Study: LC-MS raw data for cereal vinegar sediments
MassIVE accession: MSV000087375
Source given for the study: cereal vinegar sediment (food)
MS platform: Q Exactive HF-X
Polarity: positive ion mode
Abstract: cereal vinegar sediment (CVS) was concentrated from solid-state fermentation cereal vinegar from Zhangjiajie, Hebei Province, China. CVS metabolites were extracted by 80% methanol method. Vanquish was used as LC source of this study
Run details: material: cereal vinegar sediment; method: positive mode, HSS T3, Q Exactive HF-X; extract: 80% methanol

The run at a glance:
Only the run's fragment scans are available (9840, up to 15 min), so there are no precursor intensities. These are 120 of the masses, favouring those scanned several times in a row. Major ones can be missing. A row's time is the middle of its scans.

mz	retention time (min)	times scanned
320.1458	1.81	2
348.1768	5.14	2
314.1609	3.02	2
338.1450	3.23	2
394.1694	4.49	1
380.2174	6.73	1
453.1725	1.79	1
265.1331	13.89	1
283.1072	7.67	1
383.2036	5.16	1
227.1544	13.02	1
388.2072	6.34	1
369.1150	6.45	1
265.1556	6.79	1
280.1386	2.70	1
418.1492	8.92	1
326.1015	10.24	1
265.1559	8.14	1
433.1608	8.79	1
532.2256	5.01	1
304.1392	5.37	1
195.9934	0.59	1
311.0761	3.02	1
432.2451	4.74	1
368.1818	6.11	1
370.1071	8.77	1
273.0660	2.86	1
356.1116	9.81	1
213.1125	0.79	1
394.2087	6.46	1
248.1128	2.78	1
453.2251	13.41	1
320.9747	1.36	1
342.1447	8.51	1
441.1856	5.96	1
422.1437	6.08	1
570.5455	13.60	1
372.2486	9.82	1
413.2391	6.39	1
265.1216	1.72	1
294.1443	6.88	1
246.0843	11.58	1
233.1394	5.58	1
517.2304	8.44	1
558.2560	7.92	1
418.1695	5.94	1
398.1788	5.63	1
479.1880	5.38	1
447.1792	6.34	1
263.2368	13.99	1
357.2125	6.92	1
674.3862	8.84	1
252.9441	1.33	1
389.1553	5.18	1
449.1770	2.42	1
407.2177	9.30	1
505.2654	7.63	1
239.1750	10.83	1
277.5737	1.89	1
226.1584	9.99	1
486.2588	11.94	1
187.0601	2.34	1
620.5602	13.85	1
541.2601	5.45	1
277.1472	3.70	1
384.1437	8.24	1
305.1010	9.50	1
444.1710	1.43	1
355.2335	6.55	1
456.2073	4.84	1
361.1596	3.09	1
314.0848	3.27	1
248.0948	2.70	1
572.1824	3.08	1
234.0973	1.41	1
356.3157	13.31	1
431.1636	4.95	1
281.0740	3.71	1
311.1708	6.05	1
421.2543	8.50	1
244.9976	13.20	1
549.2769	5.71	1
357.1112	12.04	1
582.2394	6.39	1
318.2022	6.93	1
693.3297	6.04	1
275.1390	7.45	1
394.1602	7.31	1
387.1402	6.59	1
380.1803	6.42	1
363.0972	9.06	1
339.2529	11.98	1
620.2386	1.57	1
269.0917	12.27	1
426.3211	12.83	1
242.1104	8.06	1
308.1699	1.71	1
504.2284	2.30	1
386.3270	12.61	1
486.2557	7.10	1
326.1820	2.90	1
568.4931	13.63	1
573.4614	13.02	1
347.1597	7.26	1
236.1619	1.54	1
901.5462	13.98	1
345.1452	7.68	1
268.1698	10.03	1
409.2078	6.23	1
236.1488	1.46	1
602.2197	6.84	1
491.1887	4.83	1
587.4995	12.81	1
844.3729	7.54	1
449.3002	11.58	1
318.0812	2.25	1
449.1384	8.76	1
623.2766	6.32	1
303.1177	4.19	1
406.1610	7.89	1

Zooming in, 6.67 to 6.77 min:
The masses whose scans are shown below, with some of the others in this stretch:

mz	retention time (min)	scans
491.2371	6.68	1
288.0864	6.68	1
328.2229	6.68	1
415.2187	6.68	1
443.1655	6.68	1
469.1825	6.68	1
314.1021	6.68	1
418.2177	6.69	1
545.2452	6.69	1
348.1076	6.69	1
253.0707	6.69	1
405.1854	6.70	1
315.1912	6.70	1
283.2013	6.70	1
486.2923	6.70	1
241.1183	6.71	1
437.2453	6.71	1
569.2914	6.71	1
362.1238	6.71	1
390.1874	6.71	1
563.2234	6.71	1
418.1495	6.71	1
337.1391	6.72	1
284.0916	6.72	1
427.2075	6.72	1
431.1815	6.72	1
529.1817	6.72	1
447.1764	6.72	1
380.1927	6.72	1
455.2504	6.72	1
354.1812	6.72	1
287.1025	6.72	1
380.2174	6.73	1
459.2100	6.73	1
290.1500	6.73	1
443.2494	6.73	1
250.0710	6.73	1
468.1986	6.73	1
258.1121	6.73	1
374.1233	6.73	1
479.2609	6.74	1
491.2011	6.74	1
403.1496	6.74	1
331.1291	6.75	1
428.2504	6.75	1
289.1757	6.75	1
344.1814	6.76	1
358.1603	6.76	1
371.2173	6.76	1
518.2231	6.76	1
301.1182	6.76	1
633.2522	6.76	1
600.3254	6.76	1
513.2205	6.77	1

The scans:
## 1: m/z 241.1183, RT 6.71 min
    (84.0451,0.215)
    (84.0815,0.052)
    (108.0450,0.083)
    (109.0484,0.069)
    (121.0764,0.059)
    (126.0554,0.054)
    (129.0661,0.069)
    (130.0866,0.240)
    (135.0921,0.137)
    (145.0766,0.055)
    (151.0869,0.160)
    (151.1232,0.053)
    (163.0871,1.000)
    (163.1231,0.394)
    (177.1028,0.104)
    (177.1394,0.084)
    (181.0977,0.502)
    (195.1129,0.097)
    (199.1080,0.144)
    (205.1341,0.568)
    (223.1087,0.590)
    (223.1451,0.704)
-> Mass differences fit H2O to 223.1087, C2H2O to 199.1080, C2H4O2 to 181.0977, CH2O2 + H2O to 177.1028. Small ions: 151.1232 C9H15N2+, 151.0869 C8H11N2O+, 135.0921 C8H11N2+, 130.0866 C6H12NO2+, 129.0661 C5H9N2O2+, 126.0554 C6H8NO2+, 121.0764 C7H9N2+, 108.0450 C6H6NO+, 84.0815 C5H10N+, 84.0451 C4H6NO+. Often a marker: 84.0451 (glutamate or glutamine fragment); isomers are possible. Formula: undetermined. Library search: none.

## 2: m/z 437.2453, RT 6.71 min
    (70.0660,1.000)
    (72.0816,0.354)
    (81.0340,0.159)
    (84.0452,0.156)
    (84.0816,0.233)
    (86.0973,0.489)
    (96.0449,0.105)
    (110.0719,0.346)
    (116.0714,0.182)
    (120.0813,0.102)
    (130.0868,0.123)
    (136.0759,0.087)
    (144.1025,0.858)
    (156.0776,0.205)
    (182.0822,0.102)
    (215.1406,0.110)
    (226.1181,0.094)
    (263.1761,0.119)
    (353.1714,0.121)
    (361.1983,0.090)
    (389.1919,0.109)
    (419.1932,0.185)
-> Small ions: 156.0776 C6H10N3O2+, 144.1025 C7H14NO2+, 136.0759 C8H10NO+, 130.0868 C6H12NO2+, 120.0813 C8H10N+, 116.0714 C5H10NO2+, 110.0719 C5H8N3+, 96.0449 C5H6NO+, 86.0973 C5H12N+, 84.0816 C5H10N+, 84.0452 C4H6NO+, 81.0340 C5H5O+, 72.0816 C4H10N+, 70.0660 C4H8N+. Often a marker: 110.0719 (histidine immonium), 86.0973 (leucine or isoleucine immonium), 84.0816 (lysine or pipecolate immonium); isomers are possible. Formula: undetermined. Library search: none.

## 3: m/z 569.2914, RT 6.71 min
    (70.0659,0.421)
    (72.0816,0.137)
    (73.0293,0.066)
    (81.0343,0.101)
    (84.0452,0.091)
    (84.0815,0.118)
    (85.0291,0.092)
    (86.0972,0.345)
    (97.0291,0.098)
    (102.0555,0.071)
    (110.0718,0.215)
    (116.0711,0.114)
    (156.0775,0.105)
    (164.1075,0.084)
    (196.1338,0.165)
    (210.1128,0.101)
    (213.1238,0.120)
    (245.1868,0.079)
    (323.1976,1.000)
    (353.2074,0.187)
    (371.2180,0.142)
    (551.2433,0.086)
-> Small ions: 164.1075 C10H14NO+, 156.0775 C6H10N3O2+, 116.0711 C5H10NO2+, 110.0718 C5H8N3+, 102.0555 C4H8NO2+, 97.0291 C5H5O2+, 86.0972 C5H12N+, 85.0291 C4H5O2+, 84.0815 C5H10N+, 84.0452 C4H6NO+, 81.0343 C5H5O+, 73.0293 C3H5O2+, 72.0816 C4H10N+, 70.0659 C4H8N+. Often a marker: 110.0718 (histidine immonium), 86.0972 (leucine or isoleucine immonium), 70.0659 (proline immonium); isomers are possible. Formula: undetermined. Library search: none.

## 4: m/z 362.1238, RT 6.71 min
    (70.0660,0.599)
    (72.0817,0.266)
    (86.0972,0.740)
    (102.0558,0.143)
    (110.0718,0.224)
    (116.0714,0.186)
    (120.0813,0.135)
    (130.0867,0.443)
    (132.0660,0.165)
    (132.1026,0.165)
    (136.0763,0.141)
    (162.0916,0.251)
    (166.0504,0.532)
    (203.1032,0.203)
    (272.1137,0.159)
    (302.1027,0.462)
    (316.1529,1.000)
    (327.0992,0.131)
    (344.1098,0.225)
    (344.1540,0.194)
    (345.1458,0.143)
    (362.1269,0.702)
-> Ion C18H20NO7+, likely [M+H]+ of C18H19NO7; structure open.
Assigned peaks:
70.0660 = C4H8N+
72.0817 = C4H10N+
86.0972 = C5H12N+
102.0558 = C4H8NO2+
116.0714 = C5H10NO2+
120.0813 = C8H10N+
130.0867 = C6H12NO2+
132.0660 = C5H10NO3+
132.1026 = C6H14NO2+
136.0763 = C8H10NO+
162.0916 = C10H12NO+
166.0504 = C8H8NO3+ loss of C10H12O4
302.1027 = C16H16NO5+ loss of C2H4O2
362.1269 = C18H20NO7+ precursor

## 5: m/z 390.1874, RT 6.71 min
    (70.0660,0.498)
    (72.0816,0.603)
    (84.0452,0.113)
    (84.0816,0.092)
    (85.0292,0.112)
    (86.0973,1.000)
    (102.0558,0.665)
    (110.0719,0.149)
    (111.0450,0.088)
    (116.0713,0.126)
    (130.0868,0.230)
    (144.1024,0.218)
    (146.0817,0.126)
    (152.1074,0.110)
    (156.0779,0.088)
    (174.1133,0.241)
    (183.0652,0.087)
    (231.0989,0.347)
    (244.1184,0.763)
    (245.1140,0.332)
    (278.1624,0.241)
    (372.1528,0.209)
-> Small ions: 174.1133 C8H16NO3+, 156.0779 C6H10N3O2+, 152.1074 C9H14NO+, 146.0817 C6H12NO3+, 144.1024 C7H14NO2+, 130.0868 C6H12NO2+, 116.0713 C5H10NO2+, 111.0450 C6H7O2+, 110.0719 C5H8N3+, 102.0558 C4H8NO2+, 86.0973 C5H12N+, 85.0292 C4H5O2+, 84.0816 C5H10N+, 84.0452 C4H6NO+, 72.0816 C4H10N+, 70.0660 C4H8N+. Often a marker: 86.0973 (leucine or isoleucine immonium), 70.0660 (proline immonium); isomers are possible. Candidate ion formulas, none certain: C16H28N3O8+, score 0.11. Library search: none.

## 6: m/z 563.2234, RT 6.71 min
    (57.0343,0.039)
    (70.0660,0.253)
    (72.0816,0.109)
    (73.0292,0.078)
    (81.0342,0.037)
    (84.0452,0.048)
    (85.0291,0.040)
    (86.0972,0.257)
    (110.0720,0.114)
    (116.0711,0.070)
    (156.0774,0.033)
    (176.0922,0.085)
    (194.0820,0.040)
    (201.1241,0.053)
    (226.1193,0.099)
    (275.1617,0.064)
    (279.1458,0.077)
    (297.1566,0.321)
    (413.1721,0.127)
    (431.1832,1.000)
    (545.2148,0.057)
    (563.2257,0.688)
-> Mass differences fit C5H8O4 to 431.1832. Candidate ion formulas, none certain: C27H35N2O11+, score 0.69. Top candidate: [M+H]+ of C27H34N2O11. Assuming C27H35N2O11+: fragment formulas: 545.2148 C27H33N2O10+, 431.1832 C22H27N2O7+, 413.1721 C22H25N2O6+, 297.1566 C12H25O8+, 279.1458 C12H23O7+, 275.1617 C12H23N2O5+, 201.1241 C9H17N2O3+, 176.0922 C7H14NO4+, 116.0711 C5H10NO2+, 86.0972 C5H12N+, 84.0452 C4H6NO+, 73.0292 C3H5O2+, 72.0816 C4H10N+, 70.0660 C4H8N+. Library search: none.

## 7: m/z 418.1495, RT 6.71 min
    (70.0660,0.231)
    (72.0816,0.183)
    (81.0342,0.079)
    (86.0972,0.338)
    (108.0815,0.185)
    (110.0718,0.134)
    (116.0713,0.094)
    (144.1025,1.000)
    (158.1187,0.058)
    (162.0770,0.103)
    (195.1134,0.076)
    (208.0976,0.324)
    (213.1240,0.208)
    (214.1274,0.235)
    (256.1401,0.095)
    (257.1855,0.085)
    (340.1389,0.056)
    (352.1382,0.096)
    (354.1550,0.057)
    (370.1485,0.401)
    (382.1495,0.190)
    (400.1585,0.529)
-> Mass differences fit CH4S to 370.1485. Small ions: 162.0770 C6H12NO4+, 158.1187 C8H16NO2+, 144.1025 C7H14NO2+, 116.0713 C5H10NO2+, 110.0718 C5H8N3+, 108.0815 C7H10N+, 86.0972 C5H12N+, 81.0342 C5H5O+, 72.0816 C4H10N+. Often a marker: 86.0972 (leucine or isoleucine immonium); isomers are possible. Formula: undetermined. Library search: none.

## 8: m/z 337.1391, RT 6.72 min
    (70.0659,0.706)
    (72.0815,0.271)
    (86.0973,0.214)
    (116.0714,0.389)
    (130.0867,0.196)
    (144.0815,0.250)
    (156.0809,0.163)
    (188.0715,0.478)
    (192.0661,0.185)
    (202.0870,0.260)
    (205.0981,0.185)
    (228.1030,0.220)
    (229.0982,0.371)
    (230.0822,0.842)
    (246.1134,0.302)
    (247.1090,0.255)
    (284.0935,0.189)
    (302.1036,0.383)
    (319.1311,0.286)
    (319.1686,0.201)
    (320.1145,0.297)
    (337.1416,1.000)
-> Ion C16H21N2O6+, likely [M+H]+ of C16H20N2O6; structure open.
Structure candidates for C16H20N2O6 [M+H]+, most likely first:
0.10 NC(Cc1cn(C2OC(CO)C(O)C2O)c2ccccc12)C(=O)O (in silico)
0.90 not listed
Assigned peaks:
70.0659 = C4H8N+
72.0815 = C4H10N+
86.0973 = C5H12N+
116.0714 = C5H10NO2+
130.0867 = C6H12NO2+
144.0815 = C10H10N+ loss of C6H11NO6
156.0809 = C11H10N+ loss of C5H11NO6
188.0715 = C11H10NO2+ loss of C5H11NO4
192.0661 = C10H10NO3+ loss of C6H11NO3
202.0870 = C12H12NO2+ loss of C4H9NO4
205.0981 = C11H13N2O2+ loss of C5H8O4
228.1030 = C14H14NO2+ loss of C2H7NO4
229.0982 = C13H13N2O2+ loss of C3H8O4
230.0822 = C13H12NO3+ loss of C3H9NO3
246.1134 = C14H16NO3+ loss of C2H5NO3
247.1090 = C13H15N2O3+ loss of C3H6O3
284.0935 = C16H14NO4+ loss of 2 H2O + NH3
302.1036 = C16H16NO5+ loss of H2O + NH3
319.1311 = C16H19N2O5+ loss of H2O
320.1145 = C16H18NO6+ loss of NH3
337.1416 = C16H21N2O6+ precursor

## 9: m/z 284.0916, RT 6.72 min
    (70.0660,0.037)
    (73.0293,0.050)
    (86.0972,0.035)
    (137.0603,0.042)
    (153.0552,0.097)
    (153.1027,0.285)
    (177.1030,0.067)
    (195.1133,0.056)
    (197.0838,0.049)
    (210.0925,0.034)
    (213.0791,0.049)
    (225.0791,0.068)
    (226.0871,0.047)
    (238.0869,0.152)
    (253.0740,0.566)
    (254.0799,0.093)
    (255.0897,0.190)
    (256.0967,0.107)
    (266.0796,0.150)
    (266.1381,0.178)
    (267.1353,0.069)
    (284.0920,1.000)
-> Tentative composition C16H14NO4+.
Assigned peaks:
70.0660 = C4H8N+
73.0293 = C3H5O2+
137.0603 = C8H9O2+ loss of C8H5NO2
153.0552 = C8H9O3+ loss of C8H5NO
210.0925 = C14H12NO+ loss of C2H2O3
225.0791 = C14H11NO2+•
226.0871 = C14H12NO2+ loss of C2H2O2
238.0869 = C15H12NO2+ loss of CH2O2
253.0740 = C15H11NO3+•
255.0897 = C15H13NO3+•
284.0920 = C16H14NO4+ precursor

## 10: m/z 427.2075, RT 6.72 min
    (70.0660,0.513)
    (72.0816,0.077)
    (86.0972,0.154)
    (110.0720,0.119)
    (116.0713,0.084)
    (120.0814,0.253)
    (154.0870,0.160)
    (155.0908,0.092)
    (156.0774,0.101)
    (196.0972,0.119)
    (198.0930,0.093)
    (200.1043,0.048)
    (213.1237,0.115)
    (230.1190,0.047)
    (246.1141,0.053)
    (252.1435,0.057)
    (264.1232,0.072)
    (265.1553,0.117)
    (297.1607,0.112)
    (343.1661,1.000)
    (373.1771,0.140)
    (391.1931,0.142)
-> Ion C20H31N2O8+, likely [M+H]+ of C20H30N2O8; structure open. This scan alone may not settle the call.
Structure candidates for C20H30N2O8 [M+H]+, most likely first:
0.10 CC(C)C(NC(=O)C(Cc1ccccc1)NCC(=O)C(O)C(O)C(O)CO)C(=O)O (in silico)
0.90 not listed
Assigned peaks:
70.0660 = C4H8N+
72.0816 = C4H10N+
86.0972 = C5H12N+
116.0713 = C5H10NO2+
120.0814 = C8H10N+
154.0870 = C8H12NO2+
196.0972 = C10H14NO3+
198.0930 = C13H12NO+
213.1237 = C10H17N2O3+
230.1190 = C14H16NO2+ loss of C6H15NO6
246.1141 = C14H16NO3+ loss of C6H15NO5
265.1553 = C14H21N2O3+ loss of C6H10O5
297.1607 = C18H21N2O2+
343.1661 = C19H23N2O4+
373.1771 = C20H25N2O5+ loss of 3 H2O

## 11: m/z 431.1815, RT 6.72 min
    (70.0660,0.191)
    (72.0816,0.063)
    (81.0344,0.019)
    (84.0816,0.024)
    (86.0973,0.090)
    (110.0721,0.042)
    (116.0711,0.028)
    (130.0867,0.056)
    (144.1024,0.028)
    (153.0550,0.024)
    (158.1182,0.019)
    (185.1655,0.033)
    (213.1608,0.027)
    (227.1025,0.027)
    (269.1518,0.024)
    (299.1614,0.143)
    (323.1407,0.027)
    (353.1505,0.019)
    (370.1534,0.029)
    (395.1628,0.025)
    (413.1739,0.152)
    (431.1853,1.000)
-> Tentative composition C22H27N2O7+.
Assigned peaks:
70.0660 = C4H8N+
72.0816 = C4H10N+
81.0344 = C5H5O+
84.0816 = C5H10N+
86.0973 = C5H12N+
116.0711 = C5H10NO2+
130.0867 = C6H12NO2+
144.1024 = C7H14NO2+
153.0550 = C8H9O3+
158.1182 = C8H16NO2+
185.1655 = C10H21N2O+
213.1608 = C11H21N2O2+
269.1518 = C13H21N2O4+ loss of C9H6O3
299.1614 = C14H23N2O5+ loss of C8H4O2
323.1407 = C19H19N2O3+ loss of C3H8O4
353.1505 = C20H21N2O4+ loss of C2H6O3
370.1534 = C20H22N2O5+•
395.1628 = C22H23N2O5+ loss of 2 H2O
413.1739 = C22H25N2O6+ loss of H2O
431.1853 = C22H27N2O7+ precursor

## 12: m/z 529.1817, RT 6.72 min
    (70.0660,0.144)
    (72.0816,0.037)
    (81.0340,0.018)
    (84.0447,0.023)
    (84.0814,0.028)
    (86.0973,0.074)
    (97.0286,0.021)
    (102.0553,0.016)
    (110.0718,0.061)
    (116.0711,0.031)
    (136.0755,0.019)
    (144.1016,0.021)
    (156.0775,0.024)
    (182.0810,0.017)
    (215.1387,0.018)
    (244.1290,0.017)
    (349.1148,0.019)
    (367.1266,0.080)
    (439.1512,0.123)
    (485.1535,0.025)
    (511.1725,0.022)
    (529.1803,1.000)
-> Mass differences fit H2O to 511.1725. Small ions: 156.0775 C6H10N3O2+, 116.0711 C5H10NO2+, 110.0718 C5H8N3+, 102.0553 C4H8NO2+, 97.0286 C5H5O2+, 86.0973 C5H12N+, 84.0814 C5H10N+, 84.0447 C4H6NO+, 81.0340 C5H5O+, 72.0816 C4H10N+, 70.0660 C4H8N+. Often a marker: 110.0718 (histidine immonium), 86.0973 (leucine or isoleucine immonium), 84.0814 (lysine or pipecolate immonium); isomers are possible. Formula: undetermined. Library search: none.

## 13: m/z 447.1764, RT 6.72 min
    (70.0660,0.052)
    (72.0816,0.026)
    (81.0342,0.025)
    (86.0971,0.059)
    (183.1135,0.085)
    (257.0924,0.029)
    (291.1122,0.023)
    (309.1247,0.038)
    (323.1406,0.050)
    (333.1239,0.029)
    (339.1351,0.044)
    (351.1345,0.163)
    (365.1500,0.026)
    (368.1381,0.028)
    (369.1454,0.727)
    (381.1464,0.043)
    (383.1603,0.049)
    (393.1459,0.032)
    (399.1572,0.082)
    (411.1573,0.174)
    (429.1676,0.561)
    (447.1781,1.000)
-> Ion C22H27N2O8+, likely [M+H]+ of C22H26N2O8; structure open.
Assigned peaks:
70.0660 = C4H8N+
86.0971 = C5H12N+
183.1135 = C9H15N2O2+
309.1247 = C18H17N2O3+ loss of C4H10O5
323.1406 = C19H19N2O3+ loss of C3H8O5
333.1239 = C20H17N2O3+
339.1351 = C19H19N2O4+ loss of C3H8O4
351.1345 = C20H19N2O4+
369.1454 = C20H21N2O5+ loss of C2H6O3
381.1464 = C21H21N2O5+
393.1459 = C22H21N2O5+ loss of 3 H2O
399.1572 = C21H23N2O6+ loss of CH4O2
411.1573 = C22H23N2O6+ loss of 2 H2O
429.1676 = C22H25N2O7+ loss of H2O
447.1781 = C22H27N2O8+ precursor

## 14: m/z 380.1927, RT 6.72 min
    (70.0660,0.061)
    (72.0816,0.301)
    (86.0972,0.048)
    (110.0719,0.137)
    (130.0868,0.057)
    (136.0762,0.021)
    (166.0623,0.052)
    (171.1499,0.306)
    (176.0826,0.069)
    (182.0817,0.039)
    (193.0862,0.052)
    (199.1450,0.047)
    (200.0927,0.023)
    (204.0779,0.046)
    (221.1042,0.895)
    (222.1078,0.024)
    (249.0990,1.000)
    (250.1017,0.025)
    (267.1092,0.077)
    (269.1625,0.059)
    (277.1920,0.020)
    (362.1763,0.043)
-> Ion C17H26N5O5+, likely [M+H]+ of C17H25N5O5; structure open.
Assigned peaks:
70.0660 = C4H8N+
72.0816 = C4H10N+
86.0972 = C5H12N+
110.0719 = C5H8N3+
130.0868 = C6H12NO2+
166.0623 = C7H8N3O2+
171.1499 = C9H19N2O+
176.0826 = C9H10N3O+
193.0862 = C11H13O3+ loss of C6H13N5O2
199.1450 = C10H19N2O2+ loss of C7H7N3O3
204.0779 = C10H10N3O2+ loss of C7H16N2O3
221.1042 = C10H13N4O2+ loss of C7H13NO3
249.0990 = C11H13N4O3+ loss of C6H13NO2
267.1092 = C11H15N4O4+ loss of C6H11NO
269.1625 = C12H21N4O3+ loss of C5H5NO2

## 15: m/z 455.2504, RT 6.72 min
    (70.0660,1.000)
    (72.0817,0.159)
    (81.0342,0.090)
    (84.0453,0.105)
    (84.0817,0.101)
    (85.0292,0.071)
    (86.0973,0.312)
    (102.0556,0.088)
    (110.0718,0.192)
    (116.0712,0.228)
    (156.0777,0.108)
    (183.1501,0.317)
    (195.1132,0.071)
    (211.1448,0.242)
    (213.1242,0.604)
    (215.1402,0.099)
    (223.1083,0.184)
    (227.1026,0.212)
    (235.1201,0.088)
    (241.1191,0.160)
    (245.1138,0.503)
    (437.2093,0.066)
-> Ion C21H35N4O7+, likely [M+H]+ of C21H34N4O7; structure open.
Assigned peaks:
70.0660 = C4H8N+
72.0817 = C4H10N+
81.0342 = C5H5O+
84.0453 = C4H6NO+
84.0817 = C5H10N+
85.0292 = C4H5O2+
86.0973 = C5H12N+
102.0556 = C4H8NO2+
110.0718 = C5H8N3+
116.0712 = C5H10NO2+
156.0777 = C6H10N3O2+
183.1501 = C10H19N2O+
195.1132 = C10H15N2O2+
211.1448 = C11H19N2O2+
213.1242 = C10H17N2O3+
215.1402 = C10H19N2O3+
223.1083 = C11H15N2O3+
235.1201 = C11H15N4O2+
241.1191 = C11H17N2O4+
245.1138 = C10H17N2O5+

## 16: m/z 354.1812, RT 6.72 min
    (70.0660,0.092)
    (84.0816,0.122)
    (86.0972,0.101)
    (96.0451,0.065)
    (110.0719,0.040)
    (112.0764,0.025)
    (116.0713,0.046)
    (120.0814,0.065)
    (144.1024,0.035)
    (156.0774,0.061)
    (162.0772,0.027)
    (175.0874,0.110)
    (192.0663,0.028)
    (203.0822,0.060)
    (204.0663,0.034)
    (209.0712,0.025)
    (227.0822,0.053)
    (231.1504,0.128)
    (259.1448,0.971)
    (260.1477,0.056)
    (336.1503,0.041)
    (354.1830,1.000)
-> Tentative composition C20H24N3O3+.
Assigned peaks:
70.0660 = C4H8N+
84.0816 = C5H10N+
86.0972 = C5H12N+
96.0451 = C5H6NO+
110.0719 = C5H8N3+
116.0713 = C5H10NO2+
120.0814 = C8H10N+
156.0774 = C6H10N3O2+ loss of C14H14O
175.0874 = C10H11N2O+ loss of C10H13NO2
203.0822 = C11H11N2O2+ loss of C9H13NO
227.0822 = C13H11N2O2+ loss of C7H13NO
231.1504 = C14H19N2O+ loss of C6H5NO2
259.1448 = C15H19N2O2+ loss of C5H5NO
354.1830 = C20H24N3O3+ precursor

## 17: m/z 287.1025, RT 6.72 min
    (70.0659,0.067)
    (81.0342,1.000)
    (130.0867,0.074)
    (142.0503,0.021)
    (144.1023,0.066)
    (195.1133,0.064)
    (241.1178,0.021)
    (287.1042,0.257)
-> Tentative composition C15H15N2O4+.
Assigned peaks:
70.0659 = C4H8N+
81.0342 = C5H5O+
287.1042 = C15H15N2O4+ precursor

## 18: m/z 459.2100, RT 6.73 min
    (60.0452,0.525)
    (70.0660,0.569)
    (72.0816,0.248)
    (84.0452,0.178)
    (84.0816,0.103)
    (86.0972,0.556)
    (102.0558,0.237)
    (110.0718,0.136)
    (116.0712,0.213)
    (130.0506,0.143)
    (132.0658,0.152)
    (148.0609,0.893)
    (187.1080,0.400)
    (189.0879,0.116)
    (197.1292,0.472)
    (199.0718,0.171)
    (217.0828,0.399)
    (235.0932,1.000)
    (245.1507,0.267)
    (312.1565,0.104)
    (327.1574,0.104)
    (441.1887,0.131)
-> Small ions: 148.0609 C5H10NO4+, 132.0658 C5H10NO3+, 130.0506 C5H8NO3+, 116.0712 C5H10NO2+, 110.0718 C5H8N3+, 102.0558 C4H8NO2+, 86.0972 C5H12N+, 84.0816 C5H10N+, 84.0452 C4H6NO+, 72.0816 C4H10N+, 70.0660 C4H8N+. Often a marker: 86.0972 (leucine or isoleucine immonium), 84.0452 (glutamate or glutamine fragment), 70.0660 (proline immonium); isomers are possible. Formula: undetermined. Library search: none.

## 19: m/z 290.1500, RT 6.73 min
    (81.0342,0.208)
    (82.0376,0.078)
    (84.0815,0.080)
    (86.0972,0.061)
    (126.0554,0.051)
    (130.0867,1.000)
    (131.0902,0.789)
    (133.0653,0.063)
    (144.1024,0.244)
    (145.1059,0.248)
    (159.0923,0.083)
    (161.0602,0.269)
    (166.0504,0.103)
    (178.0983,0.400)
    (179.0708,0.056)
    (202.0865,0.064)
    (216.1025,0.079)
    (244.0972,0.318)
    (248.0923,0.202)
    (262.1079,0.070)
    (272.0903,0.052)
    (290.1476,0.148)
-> Tentative composition C15H20N3O3+.
Assigned peaks:
81.0342 = C5H5O+
84.0815 = C5H10N+
86.0972 = C5H12N+
126.0554 = C6H8NO2+ loss of C9H12N2O
130.0867 = C6H12NO2+ loss of C9H8N2O
133.0653 = C9H9O+ loss of C6H11N3O2
144.1024 = C7H14NO2+ loss of C8H6N2O
159.0923 = C10H11N2+ loss of C5H9NO3
161.0602 = C10H9O2+ loss of C5H11N3O
166.0504 = C8H8NO3+ loss of C7H12N2
178.0983 = C9H12N3O+ loss of C6H8O2
179.0708 = C10H11O3+ loss of C5H9N3
202.0865 = C12H12NO2+ loss of C3H8N2O
216.1025 = C13H14NO2+ loss of C2H6N2O
244.0972 = C14H14NO3+ loss of CH6N2

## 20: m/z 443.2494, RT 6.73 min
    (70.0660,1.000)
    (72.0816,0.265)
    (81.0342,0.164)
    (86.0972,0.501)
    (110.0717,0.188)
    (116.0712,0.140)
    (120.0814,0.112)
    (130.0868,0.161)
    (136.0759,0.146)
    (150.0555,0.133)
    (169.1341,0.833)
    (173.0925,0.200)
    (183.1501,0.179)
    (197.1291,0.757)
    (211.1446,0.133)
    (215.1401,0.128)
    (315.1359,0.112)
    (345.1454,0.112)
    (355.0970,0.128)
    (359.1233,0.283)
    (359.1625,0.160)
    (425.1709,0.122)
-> Tentative composition C20H35N4O7+. Another ion of the same compound would help confirm this.
Assigned peaks:
70.0660 = C4H8N+
72.0816 = C4H10N+
81.0342 = C5H5O+
86.0972 = C5H12N+
110.0717 = C5H8N3+
116.0712 = C5H10NO2+
120.0814 = C8H10N+
130.0868 = C6H12NO2+
136.0759 = C8H10NO+
150.0555 = C8H8NO2+
169.1341 = C9H17N2O+
173.0925 = C7H13N2O3+
183.1501 = C10H19N2O+
197.1291 = C10H17N2O2+
211.1446 = C11H19N2O2+
215.1401 = C10H19N2O3+
315.1359 = C17H19N2O4+

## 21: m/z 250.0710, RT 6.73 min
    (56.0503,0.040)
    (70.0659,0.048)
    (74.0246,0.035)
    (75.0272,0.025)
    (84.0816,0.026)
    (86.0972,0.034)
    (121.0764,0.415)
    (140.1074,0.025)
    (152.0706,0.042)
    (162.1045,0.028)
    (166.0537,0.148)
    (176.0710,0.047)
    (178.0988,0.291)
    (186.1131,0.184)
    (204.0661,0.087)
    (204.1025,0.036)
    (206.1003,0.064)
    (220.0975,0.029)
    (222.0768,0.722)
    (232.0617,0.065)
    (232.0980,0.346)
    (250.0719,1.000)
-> Tentative composition C12H12NO5+. Another ion of the same compound would help confirm this.

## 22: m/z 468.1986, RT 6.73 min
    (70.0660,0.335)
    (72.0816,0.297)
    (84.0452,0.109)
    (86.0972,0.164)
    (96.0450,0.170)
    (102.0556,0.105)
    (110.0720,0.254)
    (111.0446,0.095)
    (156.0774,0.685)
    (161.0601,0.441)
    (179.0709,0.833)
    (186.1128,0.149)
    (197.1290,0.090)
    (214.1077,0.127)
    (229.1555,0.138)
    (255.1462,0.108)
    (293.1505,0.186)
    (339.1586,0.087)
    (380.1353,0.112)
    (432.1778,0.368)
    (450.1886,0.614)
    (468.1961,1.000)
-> Mass differences fit C5H7NO3 to 339.1586. Small ions: 156.0774 C6H10N3O2+, 111.0446 C6H7O2+, 110.0720 C5H8N3+, 102.0556 C4H8NO2+, 96.0450 C5H6NO+, 86.0972 C5H12N+, 84.0452 C4H6NO+, 72.0816 C4H10N+, 70.0660 C4H8N+. Often a marker: 110.0720 (histidine immonium), 86.0972 (leucine or isoleucine immonium), 70.0660 (proline immonium); isomers are possible. Candidate ion formulas, none certain: C21H30N3O9+, score 0.18. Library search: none.

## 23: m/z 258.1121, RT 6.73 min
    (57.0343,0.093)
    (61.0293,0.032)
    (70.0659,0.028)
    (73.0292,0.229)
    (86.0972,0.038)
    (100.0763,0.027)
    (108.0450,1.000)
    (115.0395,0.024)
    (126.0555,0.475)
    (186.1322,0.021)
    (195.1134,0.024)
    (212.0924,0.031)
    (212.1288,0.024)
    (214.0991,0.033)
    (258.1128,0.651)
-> The ion is C15H16NO3+.
Assigned peaks:
57.0343 = C3H5O+
73.0292 = C3H5O2+ loss of C12H11NO
108.0450 = C6H6NO+ loss of C9H10O2
126.0555 = C6H8NO2+ loss of C9H8O
258.1128 = C15H16NO3+ precursor

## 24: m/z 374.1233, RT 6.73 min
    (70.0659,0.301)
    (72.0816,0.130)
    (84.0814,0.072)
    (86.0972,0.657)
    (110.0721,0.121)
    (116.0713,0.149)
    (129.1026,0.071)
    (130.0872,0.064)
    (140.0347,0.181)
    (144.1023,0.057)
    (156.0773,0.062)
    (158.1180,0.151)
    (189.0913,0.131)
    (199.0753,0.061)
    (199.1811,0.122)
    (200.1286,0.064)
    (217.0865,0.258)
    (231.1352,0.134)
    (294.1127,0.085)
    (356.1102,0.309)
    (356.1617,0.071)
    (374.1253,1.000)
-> Small ions: 158.1180 C8H16NO2+, 156.0773 C6H10N3O2+, 144.1023 C7H14NO2+, 140.0347 C6H6NO3+, 130.0872 C6H12NO2+, 129.1026 C6H13N2O+, 116.0713 C5H10NO2+, 110.0721 C5H8N3+, 86.0972 C5H12N+, 84.0814 C5H10N+, 72.0816 C4H10N+, 70.0659 C4H8N+. Often a marker: 110.0721 (histidine immonium), 86.0972 (leucine or isoleucine immonium), 70.0659 (proline immonium); isomers are possible. Formula: undetermined. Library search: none.

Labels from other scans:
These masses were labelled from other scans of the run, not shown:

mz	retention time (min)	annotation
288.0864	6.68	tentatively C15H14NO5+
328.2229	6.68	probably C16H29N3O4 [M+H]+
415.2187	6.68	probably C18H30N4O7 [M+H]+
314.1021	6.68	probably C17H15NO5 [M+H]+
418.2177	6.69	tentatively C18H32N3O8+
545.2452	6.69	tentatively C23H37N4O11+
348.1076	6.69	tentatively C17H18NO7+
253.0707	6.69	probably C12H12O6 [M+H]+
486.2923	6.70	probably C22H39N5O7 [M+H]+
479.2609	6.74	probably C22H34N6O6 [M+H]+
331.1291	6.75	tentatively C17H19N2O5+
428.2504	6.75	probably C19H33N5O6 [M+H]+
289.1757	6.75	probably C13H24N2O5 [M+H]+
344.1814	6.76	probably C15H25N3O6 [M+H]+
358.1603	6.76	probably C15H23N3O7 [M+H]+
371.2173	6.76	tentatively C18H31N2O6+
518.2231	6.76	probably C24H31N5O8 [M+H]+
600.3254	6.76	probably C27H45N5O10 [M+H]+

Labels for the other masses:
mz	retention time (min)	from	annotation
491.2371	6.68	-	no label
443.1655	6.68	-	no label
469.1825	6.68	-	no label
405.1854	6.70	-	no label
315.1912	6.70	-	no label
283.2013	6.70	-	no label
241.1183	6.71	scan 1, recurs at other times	no label (perhaps background, or a peak's tail)
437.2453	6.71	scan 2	no label
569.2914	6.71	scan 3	no label
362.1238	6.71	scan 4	probably C18H19NO7 [M+H]+
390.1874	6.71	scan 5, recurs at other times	no label (perhaps background, or a peak's tail)
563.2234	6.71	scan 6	no label
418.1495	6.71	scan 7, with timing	probably [M+K]+ of the molecule that gives 380.1927 (C17H25N5O5)
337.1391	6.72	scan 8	probably C16H20N2O6 [M+H]+
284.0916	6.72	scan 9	tentatively C16H14NO4+
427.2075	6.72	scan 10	probably C20H30N2O8 [M+H]+
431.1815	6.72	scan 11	tentatively C22H27N2O7+
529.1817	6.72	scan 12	no label
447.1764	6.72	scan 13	probably C22H26N2O8 [M+H]+
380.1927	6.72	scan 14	probably C17H25N5O5 [M+H]+
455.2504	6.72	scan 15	probably C21H34N4O7 [M+H]+
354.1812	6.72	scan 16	tentatively C20H24N3O3+
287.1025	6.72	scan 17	tentatively C15H15N2O4+
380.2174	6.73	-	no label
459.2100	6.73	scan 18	no label
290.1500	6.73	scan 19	tentatively C15H20N3O3+
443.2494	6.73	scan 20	tentatively C20H35N4O7+
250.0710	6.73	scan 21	tentatively C12H12NO5+
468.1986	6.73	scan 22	no label
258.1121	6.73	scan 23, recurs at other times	C15H16NO3+ (perhaps background, or a peak's tail)
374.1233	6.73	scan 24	no label
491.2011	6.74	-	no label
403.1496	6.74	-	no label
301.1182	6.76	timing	probably [M+H-2H2O]+ of the molecule that gives 337.1391 (C16H20N2O6)
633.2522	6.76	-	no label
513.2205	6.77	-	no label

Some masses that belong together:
- At 6.72 min, 2 masses probably come from one molecule, C16H20N2O6: 337.1391 [M+H]+ and 301.1182 [M+H-2H2O]+.
- At 6.72 min, 2 masses probably come from one molecule, C17H25N5O5: 380.1927 [M+H]+ and 418.1495 [M+K]+.